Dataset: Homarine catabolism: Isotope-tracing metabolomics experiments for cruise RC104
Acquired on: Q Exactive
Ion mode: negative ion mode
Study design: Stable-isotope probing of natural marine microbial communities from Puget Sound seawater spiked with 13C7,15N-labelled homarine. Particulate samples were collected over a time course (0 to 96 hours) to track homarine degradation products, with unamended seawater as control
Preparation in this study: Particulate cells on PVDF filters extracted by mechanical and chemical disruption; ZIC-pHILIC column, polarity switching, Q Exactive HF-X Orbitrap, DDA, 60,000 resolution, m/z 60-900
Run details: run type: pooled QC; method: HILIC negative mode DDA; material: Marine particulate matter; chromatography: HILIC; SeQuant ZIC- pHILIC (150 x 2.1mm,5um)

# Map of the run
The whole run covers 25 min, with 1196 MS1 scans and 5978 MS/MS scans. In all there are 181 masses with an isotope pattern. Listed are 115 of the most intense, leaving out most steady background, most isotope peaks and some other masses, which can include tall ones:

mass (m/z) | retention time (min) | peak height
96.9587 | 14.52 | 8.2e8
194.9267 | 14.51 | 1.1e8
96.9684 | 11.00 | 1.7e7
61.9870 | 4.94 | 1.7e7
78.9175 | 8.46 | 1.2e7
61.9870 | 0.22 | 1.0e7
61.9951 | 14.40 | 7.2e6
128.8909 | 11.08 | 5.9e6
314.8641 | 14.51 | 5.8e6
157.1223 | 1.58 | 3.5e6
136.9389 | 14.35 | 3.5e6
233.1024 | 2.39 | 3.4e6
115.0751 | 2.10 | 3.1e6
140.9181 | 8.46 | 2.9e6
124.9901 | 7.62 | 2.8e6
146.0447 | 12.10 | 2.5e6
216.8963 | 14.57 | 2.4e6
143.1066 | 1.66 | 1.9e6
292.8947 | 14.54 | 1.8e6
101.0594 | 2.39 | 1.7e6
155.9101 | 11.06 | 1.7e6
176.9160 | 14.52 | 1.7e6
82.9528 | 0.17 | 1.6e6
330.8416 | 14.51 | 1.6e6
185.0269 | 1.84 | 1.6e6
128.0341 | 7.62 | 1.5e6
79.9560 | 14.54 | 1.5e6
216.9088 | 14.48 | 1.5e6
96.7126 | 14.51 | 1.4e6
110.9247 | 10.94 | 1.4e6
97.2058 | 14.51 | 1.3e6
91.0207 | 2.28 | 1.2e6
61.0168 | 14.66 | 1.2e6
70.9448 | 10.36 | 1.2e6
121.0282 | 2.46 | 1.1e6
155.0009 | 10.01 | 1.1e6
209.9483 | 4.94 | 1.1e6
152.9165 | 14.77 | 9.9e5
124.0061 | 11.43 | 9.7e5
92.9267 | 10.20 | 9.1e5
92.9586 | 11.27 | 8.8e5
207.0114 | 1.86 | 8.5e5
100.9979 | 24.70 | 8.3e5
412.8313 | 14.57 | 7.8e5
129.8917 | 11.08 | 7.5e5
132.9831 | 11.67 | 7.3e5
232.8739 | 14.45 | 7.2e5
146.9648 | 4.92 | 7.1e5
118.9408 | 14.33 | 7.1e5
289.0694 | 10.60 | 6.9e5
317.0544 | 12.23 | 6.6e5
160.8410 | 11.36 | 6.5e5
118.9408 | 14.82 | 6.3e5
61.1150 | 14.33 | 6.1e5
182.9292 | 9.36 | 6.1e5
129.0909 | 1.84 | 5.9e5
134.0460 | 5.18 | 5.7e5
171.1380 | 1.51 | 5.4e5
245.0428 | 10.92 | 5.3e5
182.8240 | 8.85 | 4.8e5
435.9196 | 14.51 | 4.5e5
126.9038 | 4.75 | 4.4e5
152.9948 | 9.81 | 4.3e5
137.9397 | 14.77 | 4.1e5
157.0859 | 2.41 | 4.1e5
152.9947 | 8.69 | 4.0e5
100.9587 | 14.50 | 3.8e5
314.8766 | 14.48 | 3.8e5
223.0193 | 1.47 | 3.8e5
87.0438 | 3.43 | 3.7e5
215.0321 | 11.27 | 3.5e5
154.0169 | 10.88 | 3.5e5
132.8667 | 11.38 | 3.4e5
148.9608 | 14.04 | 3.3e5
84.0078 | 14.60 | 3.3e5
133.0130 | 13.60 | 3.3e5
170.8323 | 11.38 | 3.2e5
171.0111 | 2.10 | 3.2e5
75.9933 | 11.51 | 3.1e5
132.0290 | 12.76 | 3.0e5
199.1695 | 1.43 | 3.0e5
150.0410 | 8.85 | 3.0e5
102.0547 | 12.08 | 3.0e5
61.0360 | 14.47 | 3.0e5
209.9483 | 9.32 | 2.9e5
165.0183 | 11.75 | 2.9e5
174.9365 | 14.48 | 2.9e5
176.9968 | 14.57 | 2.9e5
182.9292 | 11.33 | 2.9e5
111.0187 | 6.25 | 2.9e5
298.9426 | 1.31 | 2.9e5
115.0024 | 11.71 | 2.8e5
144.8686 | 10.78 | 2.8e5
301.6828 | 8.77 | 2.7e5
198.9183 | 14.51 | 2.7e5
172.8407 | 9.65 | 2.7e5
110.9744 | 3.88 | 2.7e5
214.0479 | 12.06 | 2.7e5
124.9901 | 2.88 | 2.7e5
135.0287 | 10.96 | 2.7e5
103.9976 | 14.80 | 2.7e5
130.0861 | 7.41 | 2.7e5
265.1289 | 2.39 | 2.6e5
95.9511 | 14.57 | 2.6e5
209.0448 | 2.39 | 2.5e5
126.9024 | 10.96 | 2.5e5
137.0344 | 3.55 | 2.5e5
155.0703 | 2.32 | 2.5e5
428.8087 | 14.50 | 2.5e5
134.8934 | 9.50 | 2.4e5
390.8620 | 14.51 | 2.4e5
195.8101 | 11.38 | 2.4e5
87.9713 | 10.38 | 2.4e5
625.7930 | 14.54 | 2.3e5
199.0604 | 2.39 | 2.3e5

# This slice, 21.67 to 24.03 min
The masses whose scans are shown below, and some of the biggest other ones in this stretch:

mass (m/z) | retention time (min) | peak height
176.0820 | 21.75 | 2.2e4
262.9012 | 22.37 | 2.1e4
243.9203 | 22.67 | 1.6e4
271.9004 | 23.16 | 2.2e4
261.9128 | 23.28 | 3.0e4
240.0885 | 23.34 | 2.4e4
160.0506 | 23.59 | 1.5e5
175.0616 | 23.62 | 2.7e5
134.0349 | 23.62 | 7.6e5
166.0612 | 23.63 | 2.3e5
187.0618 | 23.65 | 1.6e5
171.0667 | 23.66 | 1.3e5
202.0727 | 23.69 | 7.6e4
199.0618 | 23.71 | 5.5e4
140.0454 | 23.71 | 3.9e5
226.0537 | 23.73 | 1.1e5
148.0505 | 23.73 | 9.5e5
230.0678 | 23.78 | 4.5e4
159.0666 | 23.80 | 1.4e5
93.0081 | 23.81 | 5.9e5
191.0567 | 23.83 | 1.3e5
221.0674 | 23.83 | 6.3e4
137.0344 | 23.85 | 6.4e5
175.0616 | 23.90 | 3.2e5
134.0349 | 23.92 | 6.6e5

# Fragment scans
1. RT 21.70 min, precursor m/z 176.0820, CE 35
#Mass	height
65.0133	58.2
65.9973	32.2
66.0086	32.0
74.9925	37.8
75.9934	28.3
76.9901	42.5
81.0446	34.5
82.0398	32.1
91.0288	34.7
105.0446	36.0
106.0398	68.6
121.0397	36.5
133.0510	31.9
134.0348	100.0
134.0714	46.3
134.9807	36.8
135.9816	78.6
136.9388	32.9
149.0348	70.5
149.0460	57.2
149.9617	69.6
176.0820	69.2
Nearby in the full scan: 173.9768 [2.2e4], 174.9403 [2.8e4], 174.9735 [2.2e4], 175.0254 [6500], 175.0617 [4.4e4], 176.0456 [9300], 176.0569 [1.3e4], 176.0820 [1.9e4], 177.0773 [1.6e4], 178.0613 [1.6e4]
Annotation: Losses from the precursor: C2H2O to 134.0714, C3H6 to 134.0348. No formula scored well. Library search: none. The spectrum may be mixed.

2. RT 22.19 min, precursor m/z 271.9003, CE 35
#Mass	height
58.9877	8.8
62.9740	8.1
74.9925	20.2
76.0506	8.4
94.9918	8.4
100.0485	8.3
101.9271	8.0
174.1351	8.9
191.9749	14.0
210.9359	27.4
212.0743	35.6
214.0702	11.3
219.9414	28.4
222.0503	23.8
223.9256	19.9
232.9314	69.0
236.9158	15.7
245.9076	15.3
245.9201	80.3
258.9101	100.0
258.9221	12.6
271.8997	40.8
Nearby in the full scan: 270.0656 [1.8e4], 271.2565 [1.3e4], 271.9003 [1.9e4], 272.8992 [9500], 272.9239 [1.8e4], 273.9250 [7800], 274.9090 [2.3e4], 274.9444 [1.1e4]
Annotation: Reads as inorganic or metal-containing ion.

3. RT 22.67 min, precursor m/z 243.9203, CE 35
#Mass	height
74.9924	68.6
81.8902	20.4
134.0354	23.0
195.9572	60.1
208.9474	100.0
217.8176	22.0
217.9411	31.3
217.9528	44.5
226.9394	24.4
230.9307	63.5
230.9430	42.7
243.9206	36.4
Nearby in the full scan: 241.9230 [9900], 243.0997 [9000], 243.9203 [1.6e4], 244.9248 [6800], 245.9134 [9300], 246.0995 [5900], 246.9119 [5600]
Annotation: Reads as inorganic or metal-containing ion.

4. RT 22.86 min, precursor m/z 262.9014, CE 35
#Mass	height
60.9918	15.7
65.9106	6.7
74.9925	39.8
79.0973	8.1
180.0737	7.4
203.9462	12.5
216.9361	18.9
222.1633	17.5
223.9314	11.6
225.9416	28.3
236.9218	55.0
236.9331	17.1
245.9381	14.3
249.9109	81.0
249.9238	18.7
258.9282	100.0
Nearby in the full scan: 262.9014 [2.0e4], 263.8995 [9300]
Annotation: Reads as inorganic or metal-containing ion.

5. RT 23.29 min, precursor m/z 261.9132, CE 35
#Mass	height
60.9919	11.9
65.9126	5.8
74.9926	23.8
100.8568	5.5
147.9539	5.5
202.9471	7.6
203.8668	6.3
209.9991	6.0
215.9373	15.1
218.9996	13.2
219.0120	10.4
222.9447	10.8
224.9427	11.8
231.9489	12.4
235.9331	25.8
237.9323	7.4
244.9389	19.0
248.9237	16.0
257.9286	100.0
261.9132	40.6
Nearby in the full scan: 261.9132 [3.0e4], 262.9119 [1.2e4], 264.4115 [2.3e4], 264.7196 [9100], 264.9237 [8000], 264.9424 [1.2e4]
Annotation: Reads as inorganic or metal-containing ion.

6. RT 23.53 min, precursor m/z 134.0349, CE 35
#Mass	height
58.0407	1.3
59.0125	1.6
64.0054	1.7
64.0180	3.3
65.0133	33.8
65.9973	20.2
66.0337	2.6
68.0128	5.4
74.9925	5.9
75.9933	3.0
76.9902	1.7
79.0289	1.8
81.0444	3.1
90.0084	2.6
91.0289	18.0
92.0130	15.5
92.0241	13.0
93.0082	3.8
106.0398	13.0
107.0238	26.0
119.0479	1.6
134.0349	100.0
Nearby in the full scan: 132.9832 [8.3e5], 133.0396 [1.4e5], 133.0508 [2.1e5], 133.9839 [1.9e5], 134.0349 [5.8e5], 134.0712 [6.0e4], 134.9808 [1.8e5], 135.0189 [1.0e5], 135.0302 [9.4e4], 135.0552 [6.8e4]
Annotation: Losses from the precursor: HCN to 107.0238, CO to 106.0398, C2H2O to 92.0241, HNCO to 91.0289. No formula scored well. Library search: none.

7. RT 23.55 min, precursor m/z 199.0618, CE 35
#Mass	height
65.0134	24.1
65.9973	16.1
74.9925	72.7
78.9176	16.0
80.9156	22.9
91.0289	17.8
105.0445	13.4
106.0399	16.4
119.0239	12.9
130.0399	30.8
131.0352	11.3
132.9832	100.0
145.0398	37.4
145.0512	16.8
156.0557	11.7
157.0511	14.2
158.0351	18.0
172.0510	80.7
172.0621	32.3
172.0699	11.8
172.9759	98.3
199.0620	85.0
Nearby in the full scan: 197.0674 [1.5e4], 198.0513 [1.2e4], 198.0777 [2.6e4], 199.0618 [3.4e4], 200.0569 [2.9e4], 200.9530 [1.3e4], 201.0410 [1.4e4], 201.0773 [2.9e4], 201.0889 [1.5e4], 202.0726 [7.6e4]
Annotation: Losses from the precursor: HCN to 172.0510, C2H2O to 157.0511, HNCO to 156.0557. No formula scored well. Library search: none.

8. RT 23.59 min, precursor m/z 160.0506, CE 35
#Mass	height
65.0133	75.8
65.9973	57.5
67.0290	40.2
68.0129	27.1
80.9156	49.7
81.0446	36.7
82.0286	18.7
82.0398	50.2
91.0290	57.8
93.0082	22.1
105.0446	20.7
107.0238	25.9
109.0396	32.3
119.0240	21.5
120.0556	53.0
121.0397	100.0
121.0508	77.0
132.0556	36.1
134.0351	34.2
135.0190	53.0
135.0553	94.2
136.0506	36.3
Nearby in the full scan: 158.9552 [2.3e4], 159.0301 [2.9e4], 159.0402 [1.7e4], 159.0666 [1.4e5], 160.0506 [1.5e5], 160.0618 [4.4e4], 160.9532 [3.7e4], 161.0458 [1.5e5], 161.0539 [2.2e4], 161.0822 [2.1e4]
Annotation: Ion formula probably C8H6N3O-. This ion alone may not settle the call.

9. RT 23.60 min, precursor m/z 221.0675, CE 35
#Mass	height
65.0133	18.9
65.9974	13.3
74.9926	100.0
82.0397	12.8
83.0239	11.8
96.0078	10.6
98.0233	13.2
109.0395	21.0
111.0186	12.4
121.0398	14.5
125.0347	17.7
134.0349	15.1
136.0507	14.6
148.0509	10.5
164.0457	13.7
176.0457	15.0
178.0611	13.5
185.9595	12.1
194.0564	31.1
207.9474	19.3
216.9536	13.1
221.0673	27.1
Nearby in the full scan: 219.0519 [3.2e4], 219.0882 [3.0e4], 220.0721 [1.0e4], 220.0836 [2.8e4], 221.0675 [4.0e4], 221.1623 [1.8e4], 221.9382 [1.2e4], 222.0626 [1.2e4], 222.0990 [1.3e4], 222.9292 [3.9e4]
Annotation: Losses from the precursor: HCN to 194.0564, CH3NO to 176.0457. No formula scored well. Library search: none.

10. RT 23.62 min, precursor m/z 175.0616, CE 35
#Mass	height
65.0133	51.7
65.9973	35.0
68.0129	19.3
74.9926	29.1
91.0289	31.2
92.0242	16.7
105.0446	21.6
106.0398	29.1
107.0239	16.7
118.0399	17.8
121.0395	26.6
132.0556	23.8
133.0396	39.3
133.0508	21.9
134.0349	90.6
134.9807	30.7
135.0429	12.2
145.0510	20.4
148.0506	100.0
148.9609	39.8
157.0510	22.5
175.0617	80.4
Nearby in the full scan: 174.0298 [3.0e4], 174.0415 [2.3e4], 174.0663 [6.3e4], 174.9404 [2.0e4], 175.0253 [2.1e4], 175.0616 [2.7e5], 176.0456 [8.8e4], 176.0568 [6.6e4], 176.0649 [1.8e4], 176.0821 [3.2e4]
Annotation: Ion formula probably C7H11O5-. This scan alone may not settle the call. Much of the strong signal is not assigned to this ion.

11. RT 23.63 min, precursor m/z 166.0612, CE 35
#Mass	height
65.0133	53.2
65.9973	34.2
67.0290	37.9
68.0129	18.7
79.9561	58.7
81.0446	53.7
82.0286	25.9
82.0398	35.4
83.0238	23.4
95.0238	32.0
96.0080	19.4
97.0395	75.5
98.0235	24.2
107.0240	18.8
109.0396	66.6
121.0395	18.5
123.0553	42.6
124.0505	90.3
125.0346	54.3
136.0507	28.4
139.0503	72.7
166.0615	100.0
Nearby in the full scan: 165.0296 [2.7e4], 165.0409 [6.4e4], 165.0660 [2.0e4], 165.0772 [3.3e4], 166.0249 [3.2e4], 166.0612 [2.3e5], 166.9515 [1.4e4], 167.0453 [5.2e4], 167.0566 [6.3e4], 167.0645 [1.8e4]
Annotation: Losses from the precursor: HCN to 139.0503, CH2O to 136.0507, C2H2O to 124.0505, HNCO to 123.0553. No formula scored well. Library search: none.

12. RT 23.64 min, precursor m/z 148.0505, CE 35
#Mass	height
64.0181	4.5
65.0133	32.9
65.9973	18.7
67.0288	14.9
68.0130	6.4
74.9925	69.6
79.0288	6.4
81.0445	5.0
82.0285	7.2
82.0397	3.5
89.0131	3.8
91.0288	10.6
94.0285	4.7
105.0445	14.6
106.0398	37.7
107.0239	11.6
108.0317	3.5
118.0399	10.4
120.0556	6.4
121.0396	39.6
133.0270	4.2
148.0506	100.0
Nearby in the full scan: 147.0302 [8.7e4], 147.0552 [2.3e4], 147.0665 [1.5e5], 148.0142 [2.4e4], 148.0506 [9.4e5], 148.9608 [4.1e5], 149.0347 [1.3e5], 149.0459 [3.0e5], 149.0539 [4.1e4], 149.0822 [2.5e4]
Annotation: Ion formula probably C7H6N3O-. This spectrum alone may not be enough to confirm it.

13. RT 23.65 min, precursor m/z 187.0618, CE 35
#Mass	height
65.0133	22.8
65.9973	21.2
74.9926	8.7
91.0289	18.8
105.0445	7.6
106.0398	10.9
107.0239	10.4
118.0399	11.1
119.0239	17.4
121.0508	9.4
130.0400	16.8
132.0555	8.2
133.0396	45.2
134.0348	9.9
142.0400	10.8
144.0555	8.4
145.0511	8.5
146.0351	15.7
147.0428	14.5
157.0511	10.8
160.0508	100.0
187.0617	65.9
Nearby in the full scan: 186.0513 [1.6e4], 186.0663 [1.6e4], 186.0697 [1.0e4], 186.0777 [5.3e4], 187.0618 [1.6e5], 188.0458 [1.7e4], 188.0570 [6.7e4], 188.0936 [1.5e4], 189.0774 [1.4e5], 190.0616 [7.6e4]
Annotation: Losses from the precursor: HCN to 160.0508, CH2O to 157.0511, CH3NO to 142.0400. No formula scored well. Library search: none.

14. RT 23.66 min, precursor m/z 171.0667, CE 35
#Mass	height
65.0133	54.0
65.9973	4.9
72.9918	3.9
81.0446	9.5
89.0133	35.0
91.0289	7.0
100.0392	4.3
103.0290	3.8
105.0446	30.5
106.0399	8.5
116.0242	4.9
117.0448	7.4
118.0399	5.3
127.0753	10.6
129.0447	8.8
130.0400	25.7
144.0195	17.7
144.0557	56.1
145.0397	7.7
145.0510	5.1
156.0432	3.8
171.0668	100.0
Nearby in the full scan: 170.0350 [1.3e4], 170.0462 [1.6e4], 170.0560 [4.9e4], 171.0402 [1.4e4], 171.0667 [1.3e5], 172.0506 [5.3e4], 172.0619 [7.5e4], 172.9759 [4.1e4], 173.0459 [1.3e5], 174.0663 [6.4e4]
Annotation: Ion formula probably C9H7N4-. This spectrum alone may not be enough to confirm it.

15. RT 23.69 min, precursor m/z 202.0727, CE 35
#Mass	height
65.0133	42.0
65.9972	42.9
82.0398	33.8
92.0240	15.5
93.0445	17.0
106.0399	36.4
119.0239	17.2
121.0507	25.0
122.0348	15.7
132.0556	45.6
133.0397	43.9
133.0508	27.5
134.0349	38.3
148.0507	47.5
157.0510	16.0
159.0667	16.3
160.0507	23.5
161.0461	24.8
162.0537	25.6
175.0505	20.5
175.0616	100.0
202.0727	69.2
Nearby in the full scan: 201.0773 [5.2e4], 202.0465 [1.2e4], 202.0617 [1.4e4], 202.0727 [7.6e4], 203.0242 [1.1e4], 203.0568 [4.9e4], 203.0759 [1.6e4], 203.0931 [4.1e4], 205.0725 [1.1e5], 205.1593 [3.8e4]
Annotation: Losses from the precursor: HCN to 175.0616, HNCO to 159.0667, CH3NO to 157.0510. No formula scored well. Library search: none.

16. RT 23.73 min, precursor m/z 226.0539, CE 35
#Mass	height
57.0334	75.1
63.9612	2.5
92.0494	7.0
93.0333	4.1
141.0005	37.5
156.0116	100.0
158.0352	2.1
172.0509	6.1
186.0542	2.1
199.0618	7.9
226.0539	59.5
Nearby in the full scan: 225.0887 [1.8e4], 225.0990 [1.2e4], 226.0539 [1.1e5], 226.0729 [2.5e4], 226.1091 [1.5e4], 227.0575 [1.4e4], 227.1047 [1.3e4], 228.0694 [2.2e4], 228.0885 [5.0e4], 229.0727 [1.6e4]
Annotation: Ion formula probably C10H12NO3S-. This spectrum alone may not be enough to confirm it.

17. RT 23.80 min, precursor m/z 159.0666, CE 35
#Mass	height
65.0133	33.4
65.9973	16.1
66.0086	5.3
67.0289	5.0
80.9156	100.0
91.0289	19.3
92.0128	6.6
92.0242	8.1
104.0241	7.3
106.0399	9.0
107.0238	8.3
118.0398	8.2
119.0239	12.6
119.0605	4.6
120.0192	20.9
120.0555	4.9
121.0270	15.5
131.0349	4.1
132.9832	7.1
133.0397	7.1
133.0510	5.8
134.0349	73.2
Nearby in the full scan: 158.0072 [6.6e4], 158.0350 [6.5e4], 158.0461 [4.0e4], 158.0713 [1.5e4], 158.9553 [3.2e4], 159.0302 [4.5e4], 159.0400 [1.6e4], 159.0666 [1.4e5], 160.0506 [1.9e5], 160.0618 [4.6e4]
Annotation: Ion formula probably C8H7N4-. This spectrum alone may not be enough to confirm it. Much of the strong signal is not assigned to this ion.

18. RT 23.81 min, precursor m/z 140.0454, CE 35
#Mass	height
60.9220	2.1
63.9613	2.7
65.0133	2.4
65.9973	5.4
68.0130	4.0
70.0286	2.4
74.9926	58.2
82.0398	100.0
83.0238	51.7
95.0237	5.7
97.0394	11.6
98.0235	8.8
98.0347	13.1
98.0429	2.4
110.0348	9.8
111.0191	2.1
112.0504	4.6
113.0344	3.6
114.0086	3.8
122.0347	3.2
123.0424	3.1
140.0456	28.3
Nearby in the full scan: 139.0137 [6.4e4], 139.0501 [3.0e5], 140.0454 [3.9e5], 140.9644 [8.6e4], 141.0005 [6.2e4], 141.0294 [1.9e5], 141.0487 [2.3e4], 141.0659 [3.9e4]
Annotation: Losses from the precursor: C2H2O to 98.0347, HNCO to 97.0394. No formula scored well. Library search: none.

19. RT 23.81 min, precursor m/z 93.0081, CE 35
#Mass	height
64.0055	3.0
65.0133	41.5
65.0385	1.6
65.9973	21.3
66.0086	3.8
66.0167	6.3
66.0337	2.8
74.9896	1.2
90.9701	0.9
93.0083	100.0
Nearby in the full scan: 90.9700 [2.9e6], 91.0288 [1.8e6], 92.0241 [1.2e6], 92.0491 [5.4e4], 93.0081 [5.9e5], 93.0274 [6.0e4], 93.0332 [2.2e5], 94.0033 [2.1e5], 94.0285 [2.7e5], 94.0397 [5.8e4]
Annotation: Losses from the precursor: HCN to 65.9973, CO to 65.0133. No formula scored well. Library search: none.

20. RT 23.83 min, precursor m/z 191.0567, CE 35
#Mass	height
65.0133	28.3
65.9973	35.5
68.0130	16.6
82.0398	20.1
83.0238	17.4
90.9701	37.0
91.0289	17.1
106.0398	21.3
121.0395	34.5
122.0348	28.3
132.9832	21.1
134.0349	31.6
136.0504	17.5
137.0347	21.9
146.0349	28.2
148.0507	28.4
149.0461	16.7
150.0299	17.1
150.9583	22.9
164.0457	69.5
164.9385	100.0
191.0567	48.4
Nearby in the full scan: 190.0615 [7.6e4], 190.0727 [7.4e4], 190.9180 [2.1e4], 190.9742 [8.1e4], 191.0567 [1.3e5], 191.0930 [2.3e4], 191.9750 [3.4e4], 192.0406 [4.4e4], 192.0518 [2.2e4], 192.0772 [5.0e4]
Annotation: Ion formula probably C8H7N4O2-. This ion alone may not settle the call. The spectrum may be mixed.

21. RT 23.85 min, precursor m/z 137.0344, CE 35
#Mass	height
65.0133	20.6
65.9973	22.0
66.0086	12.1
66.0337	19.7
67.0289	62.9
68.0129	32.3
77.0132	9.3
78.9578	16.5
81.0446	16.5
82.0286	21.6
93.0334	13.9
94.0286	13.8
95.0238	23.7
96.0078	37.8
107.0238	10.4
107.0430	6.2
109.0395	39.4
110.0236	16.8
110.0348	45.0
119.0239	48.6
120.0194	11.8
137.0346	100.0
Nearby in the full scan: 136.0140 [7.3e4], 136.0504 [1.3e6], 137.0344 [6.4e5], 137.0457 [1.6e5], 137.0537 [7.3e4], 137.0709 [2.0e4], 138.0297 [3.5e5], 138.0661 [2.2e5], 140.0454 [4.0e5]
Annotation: The ion at 68.0129 would be the monomer if this is a proton-bound dimer. Losses from the precursor: H2O to 119.0239, HCN to 110.0236, CO to 109.0395, C2H2O to 95.0238. No formula scored well. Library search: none.

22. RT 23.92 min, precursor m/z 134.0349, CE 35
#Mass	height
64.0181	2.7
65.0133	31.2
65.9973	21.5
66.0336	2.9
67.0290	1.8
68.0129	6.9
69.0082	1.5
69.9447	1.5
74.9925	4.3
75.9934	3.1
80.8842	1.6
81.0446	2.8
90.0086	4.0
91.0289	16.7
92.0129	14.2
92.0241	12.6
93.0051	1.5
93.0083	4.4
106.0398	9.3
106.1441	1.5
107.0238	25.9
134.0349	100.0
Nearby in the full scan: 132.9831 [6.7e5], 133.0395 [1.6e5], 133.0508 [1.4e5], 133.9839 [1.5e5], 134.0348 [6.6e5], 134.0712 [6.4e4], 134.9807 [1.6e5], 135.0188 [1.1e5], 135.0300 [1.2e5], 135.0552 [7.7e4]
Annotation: Losses from the precursor: HCN to 107.0238, CO to 106.0398, C2H2O to 92.0241, HNCO to 91.0289. No formula scored well. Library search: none.

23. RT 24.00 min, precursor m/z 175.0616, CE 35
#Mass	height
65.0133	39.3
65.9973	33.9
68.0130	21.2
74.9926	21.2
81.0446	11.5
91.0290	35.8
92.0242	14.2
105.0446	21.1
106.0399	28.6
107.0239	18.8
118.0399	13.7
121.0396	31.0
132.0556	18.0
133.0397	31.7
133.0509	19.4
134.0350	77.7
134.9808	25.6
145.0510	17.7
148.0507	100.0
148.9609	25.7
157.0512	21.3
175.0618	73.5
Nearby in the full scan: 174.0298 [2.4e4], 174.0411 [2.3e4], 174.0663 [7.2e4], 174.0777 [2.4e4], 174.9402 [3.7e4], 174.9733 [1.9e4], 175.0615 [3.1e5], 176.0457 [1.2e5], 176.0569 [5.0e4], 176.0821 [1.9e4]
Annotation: Ion formula probably C7H11O5-. Much of the strong signal is not assigned to this ion.

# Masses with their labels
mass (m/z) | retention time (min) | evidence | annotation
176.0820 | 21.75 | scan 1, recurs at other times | no label (perhaps background, or a peak's tail)
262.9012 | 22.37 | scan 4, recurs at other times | probably an inorganic or metal-containing ion (perhaps background, or a peak's tail)
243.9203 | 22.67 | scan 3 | probably an inorganic or metal-containing ion
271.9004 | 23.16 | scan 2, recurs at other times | probably an inorganic or metal-containing ion (perhaps background, or a peak's tail)
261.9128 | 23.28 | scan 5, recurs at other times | probably an inorganic or metal-containing ion (perhaps background, or a peak's tail)
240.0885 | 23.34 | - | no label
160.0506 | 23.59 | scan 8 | tentatively C8H6N3O-
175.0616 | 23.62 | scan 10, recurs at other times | tentatively C7H11O5- (the spectrum may be mixed) (perhaps background, or a peak's tail)
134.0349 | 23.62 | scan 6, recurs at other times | no label (perhaps background, or a peak's tail)
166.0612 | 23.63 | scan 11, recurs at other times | no label (perhaps background, or a peak's tail)
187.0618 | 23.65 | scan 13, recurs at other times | no label (perhaps background, or a peak's tail)
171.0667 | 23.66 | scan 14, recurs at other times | tentatively C9H7N4- (perhaps background, or a peak's tail)
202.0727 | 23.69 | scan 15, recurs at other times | no label (perhaps background, or a peak's tail)
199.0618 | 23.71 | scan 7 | no label
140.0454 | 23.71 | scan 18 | no label
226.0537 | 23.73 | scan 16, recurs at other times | tentatively C10H12NO3S- (perhaps background, or a peak's tail)
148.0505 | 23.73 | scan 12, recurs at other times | tentatively C7H6N3O- (perhaps background, or a peak's tail)
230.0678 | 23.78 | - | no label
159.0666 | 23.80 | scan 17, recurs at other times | tentatively C8H7N4- (the spectrum may be mixed) (perhaps background, or a peak's tail)
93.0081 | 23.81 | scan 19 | no label
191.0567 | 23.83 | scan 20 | tentatively C8H7N4O2- (the spectrum may be mixed)
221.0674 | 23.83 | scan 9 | no label
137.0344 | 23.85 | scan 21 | no label
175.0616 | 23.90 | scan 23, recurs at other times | tentatively C7H11O5- (the spectrum may be mixed) (perhaps background, or a peak's tail)
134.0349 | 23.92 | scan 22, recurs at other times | no label (perhaps background, or a peak's tail)